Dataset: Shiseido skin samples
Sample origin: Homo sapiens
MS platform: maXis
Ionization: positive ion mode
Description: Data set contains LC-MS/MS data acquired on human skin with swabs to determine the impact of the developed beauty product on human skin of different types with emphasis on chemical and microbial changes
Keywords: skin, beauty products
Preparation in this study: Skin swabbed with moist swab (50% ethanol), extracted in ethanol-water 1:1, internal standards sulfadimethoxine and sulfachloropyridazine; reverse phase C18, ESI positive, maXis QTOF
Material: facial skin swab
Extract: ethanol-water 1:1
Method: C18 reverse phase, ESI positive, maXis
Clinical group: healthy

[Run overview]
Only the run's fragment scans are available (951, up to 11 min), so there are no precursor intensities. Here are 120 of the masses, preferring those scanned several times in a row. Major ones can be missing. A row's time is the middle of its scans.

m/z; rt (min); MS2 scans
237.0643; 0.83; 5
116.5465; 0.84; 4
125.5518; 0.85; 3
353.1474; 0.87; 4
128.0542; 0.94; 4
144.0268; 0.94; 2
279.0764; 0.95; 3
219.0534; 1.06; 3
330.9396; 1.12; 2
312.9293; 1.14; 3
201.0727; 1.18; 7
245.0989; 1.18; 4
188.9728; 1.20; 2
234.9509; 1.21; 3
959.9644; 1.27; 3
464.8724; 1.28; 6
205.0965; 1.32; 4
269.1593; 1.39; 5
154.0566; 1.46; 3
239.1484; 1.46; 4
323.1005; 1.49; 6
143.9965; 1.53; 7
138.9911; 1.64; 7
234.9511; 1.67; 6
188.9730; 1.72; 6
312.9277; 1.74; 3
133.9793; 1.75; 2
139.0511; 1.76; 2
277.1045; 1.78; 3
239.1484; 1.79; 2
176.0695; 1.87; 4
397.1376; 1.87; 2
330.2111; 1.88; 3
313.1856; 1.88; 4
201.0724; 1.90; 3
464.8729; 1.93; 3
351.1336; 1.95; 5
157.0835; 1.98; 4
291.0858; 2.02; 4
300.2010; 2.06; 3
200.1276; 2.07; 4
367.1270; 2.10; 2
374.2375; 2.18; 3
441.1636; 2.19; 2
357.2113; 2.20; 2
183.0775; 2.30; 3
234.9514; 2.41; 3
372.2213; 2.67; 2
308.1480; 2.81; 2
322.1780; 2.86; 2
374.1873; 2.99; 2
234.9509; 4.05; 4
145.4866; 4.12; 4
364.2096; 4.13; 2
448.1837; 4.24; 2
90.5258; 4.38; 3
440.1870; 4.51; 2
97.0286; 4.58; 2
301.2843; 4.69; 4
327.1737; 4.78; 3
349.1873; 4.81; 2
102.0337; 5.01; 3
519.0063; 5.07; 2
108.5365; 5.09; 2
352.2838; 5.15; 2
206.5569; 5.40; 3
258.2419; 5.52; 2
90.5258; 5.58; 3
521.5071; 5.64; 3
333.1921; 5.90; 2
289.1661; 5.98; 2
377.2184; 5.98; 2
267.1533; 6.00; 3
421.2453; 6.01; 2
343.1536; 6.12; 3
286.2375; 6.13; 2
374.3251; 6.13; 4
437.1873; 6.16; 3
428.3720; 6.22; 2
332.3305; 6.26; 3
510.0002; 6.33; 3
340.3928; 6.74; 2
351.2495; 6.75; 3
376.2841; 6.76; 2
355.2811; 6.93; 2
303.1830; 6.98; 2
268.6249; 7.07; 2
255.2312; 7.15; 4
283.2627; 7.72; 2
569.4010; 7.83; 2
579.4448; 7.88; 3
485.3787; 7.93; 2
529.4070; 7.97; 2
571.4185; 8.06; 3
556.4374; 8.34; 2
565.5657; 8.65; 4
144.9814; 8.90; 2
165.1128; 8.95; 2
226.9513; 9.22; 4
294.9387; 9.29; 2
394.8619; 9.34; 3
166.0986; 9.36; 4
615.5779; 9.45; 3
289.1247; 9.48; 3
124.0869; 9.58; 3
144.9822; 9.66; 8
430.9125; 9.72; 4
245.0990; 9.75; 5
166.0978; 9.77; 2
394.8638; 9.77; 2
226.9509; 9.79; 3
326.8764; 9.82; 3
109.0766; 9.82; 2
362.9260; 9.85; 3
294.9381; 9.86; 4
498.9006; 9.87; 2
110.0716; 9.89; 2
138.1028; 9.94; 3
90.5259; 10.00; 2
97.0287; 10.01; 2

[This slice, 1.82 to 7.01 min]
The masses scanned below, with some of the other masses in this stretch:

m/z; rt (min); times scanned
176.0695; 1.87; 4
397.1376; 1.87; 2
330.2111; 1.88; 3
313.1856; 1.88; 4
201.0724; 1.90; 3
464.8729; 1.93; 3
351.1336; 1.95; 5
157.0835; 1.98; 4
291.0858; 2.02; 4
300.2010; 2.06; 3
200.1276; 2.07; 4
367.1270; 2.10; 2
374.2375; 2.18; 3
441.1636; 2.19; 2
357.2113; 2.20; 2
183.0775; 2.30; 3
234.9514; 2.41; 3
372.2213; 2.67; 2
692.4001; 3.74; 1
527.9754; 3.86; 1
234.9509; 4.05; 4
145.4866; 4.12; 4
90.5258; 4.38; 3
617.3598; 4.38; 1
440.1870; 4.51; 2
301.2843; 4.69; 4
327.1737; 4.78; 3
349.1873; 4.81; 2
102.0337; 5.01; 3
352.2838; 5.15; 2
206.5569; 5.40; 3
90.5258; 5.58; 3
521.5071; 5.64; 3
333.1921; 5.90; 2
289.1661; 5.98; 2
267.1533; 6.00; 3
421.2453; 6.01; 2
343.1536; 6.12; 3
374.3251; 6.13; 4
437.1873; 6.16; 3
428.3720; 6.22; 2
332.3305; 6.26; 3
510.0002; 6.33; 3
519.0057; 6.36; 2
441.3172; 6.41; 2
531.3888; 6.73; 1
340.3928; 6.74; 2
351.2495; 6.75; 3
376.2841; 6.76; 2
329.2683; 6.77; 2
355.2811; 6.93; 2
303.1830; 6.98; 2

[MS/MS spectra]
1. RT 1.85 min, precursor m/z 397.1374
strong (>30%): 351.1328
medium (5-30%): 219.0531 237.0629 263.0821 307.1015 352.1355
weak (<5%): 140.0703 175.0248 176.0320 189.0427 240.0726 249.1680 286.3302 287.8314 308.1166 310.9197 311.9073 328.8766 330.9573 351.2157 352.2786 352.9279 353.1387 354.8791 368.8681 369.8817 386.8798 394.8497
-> Losses from the precursor: CH2O2 to 351.1328. Formula candidates: C16H21N4O8+ 0.13.

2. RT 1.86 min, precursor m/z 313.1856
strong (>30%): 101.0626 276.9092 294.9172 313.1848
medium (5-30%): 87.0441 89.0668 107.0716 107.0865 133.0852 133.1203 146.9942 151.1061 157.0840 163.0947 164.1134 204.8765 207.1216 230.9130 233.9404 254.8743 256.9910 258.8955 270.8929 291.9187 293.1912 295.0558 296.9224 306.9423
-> Composition C13H29O8+; not identified further. A better scan would help confirm this.

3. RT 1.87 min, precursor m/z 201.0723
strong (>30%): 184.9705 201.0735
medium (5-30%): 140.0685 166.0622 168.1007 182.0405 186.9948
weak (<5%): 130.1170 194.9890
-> Likely inorganic or metal-containing ion. A better scan would help confirm this. Confidence 0.74.

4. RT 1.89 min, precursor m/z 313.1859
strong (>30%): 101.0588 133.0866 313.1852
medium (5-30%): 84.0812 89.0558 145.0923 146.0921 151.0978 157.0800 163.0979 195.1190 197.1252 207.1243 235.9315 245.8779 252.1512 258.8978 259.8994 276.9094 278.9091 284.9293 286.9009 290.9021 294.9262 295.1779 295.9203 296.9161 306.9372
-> Losses from the precursor: H2O to 295.1779. By mass alone: 84.0812 C5H10N+. Often a marker: 84.0812 (lysine or pipecolate immonium); isomers are possible.

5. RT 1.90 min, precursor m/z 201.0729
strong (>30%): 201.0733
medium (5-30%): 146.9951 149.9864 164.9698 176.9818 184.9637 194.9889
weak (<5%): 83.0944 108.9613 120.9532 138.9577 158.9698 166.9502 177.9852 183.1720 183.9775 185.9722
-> Likely inorganic or metal-containing ion. A better scan would help confirm this. Confidence 0.78.

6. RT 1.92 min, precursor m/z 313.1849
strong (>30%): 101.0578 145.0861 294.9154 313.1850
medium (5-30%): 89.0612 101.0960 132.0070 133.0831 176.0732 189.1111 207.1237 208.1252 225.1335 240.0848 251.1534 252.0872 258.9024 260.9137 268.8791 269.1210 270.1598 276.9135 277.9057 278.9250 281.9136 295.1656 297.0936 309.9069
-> Composition C13H29O8+; not identified further. A better scan would help confirm this.

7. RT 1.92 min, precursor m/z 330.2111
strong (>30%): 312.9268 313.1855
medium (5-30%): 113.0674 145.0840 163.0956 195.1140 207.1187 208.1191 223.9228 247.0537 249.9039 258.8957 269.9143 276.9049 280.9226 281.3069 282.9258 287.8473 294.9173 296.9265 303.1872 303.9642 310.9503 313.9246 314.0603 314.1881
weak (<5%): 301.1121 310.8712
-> Ion formula probably C13H32NO8+. This ion alone may not settle the call. Confidence 0.64.
Assigned peaks:
- 313.1855 C13H29O8+ (loss of NH3)
- 163.0956 C7H15O4+

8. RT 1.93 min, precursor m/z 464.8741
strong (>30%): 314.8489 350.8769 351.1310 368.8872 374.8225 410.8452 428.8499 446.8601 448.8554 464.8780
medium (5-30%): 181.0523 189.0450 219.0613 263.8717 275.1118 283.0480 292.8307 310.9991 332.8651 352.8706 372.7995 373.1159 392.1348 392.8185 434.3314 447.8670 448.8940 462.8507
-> Losses from the precursor: H2O to 446.8601, 2 H2O to 428.8499, 3 H2O to 410.8452.

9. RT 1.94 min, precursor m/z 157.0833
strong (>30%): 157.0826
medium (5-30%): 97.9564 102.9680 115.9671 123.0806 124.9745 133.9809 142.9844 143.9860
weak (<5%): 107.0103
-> Likely inorganic or metal-containing ion. Confidence 0.80.

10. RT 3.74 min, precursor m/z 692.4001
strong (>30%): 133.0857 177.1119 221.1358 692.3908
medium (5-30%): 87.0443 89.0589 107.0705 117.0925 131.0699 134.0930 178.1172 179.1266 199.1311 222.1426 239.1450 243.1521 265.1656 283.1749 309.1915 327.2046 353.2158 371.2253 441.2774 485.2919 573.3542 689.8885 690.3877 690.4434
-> By mass alone: 89.0589 C4H9O2+, 87.0443 C4H7O2+. Often a marker: 89.0589 (polyethylene glycol unit); isomers are possible.

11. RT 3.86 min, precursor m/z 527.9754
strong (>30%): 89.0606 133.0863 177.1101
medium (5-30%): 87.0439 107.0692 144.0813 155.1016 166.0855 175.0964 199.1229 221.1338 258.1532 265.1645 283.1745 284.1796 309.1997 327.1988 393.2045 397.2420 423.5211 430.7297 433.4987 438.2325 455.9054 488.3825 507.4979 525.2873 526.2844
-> By mass alone: 107.0692 C4H11O3+, 89.0606 C4H9O2+, 87.0439 C4H7O2+. Often a marker: 89.0606 (polyethylene glycol unit); isomers are possible.

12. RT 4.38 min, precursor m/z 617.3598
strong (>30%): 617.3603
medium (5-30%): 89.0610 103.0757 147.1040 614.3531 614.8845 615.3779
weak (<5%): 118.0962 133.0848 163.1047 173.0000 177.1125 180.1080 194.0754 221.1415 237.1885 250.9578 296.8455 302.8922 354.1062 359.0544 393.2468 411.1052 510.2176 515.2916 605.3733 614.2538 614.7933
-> By mass alone: 118.0962 C4H12N3O+, 89.0610 C4H9O2+. Often a marker: 89.0610 (polyethylene glycol unit); isomers are possible.

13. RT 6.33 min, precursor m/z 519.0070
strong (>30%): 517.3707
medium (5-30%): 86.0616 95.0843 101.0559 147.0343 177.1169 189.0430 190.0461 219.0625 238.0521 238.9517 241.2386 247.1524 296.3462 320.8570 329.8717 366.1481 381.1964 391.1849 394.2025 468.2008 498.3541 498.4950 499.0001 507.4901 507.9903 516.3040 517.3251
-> Losses from the precursor: HF to 499.0001. By mass alone: 86.0616 C4H8NO+.

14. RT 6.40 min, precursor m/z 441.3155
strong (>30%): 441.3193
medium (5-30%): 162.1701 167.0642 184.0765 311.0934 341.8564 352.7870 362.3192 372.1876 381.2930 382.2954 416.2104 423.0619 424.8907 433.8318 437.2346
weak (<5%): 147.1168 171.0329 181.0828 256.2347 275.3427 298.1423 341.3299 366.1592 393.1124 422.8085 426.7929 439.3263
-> Losses from the precursor: C2H4O2 to 381.2930. By mass alone: 162.1701 C6H20N5+.

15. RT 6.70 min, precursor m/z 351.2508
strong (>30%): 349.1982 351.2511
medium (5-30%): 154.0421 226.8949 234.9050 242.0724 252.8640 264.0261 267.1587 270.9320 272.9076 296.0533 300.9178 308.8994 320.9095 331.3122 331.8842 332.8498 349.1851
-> Composition C19H36NaO4+; not identified further. This ion alone may not settle the call. Much of the strong signal is not assigned to this ion.

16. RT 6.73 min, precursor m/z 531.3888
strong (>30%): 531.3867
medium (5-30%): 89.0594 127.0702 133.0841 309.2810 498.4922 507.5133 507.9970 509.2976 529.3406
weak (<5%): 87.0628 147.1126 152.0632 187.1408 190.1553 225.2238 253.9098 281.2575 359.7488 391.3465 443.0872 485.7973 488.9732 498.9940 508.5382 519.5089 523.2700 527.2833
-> Ion formula probably C27H56NaO8+. This ion alone may not settle the call.

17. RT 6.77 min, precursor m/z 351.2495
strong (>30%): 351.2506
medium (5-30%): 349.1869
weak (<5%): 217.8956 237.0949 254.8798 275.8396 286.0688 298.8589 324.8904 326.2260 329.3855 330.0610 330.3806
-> Composition C19H36NaO4+; not identified further. This ion alone may not settle the call.

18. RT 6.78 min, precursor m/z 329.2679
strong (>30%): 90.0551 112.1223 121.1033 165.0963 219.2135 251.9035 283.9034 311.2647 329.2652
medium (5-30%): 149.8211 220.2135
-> Composition C19H37O4+; not identified further. A better scan would help confirm this. Much of the strong signal is not assigned to this ion.

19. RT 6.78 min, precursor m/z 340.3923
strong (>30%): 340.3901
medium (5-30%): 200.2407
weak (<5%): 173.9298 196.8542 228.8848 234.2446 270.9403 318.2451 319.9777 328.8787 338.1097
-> Ion formula probably C23H50N+. A better scan would help confirm this.

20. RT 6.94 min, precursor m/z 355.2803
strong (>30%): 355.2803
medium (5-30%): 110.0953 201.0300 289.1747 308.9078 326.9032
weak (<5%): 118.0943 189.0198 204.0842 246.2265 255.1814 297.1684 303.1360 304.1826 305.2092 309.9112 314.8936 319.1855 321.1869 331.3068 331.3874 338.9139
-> Ion formula probably C21H39O4+. A better scan would help confirm this.

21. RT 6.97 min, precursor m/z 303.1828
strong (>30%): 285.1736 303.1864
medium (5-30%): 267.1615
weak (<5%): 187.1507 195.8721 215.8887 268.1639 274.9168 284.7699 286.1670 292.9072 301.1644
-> Losses from the precursor: H2O to 285.1736, 2 H2O to 267.1615. Formula candidates: C16H23N4O2+ 0.12.

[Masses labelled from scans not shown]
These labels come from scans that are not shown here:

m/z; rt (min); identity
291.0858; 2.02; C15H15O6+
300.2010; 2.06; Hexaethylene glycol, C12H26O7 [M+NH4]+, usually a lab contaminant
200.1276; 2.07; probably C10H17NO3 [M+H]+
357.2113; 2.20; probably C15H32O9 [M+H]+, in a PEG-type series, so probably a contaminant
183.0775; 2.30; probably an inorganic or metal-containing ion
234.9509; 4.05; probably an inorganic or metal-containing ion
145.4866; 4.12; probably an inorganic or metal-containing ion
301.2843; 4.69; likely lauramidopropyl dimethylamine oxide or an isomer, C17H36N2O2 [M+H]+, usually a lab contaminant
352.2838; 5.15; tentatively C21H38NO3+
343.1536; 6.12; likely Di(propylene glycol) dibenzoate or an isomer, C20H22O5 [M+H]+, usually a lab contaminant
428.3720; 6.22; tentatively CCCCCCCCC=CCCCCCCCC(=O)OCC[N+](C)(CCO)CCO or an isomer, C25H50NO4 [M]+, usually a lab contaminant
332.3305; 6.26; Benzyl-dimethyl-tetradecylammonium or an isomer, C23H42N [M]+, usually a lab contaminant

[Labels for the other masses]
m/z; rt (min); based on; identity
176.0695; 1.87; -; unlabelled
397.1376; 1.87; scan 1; unlabelled
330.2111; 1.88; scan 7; tentatively C13H32NO8+
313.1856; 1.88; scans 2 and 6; probably C13H29O8+, in a PEG-type series, so probably a contaminant
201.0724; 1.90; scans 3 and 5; probably an inorganic or metal-containing ion
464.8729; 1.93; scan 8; unlabelled
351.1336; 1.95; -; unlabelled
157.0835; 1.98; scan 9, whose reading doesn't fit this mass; unlabelled
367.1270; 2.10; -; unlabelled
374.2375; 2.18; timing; probably [M+NH4]+ of the molecule that gives 357.2113 (C15H32O9), in a PEG-type series, so probably a contaminant
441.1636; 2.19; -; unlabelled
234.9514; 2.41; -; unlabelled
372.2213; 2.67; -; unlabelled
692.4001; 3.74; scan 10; unlabelled
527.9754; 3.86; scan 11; unlabelled
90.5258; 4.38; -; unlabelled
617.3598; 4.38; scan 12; unlabelled
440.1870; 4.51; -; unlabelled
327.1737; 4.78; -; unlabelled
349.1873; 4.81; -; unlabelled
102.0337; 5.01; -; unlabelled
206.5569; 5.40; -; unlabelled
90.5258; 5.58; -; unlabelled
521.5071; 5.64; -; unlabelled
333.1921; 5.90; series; probably a PEG-type polymer or detergent, in a series with steps of C2H4O
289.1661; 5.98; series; probably a PEG-type polymer or detergent, in a series with steps of C2H4O
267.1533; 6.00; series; probably a PEG-type polymer or detergent, in a series with steps of C2H4O
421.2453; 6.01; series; probably a PEG-type polymer or detergent, in a series with steps of C2H4O
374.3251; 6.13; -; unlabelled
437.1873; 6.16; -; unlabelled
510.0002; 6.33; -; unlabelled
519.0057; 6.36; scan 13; unlabelled
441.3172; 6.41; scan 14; unlabelled
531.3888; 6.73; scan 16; tentatively C27H56NaO8+
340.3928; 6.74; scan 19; tentatively C23H50N+
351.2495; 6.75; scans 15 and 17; probably C19H36NaO4+ (the spectrum may be mixed)
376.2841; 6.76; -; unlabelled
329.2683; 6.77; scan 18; probably C19H37O4+ (the spectrum may be mixed)
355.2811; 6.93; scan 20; tentatively C21H39O4+
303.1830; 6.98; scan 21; unlabelled

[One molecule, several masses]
- At 2.20 min, 2 masses probably come from one molecule, C15H32O9, in a PEG-type series, so probably a contaminant: 357.2113 [M+H]+ and 374.2375 [M+NH4]+.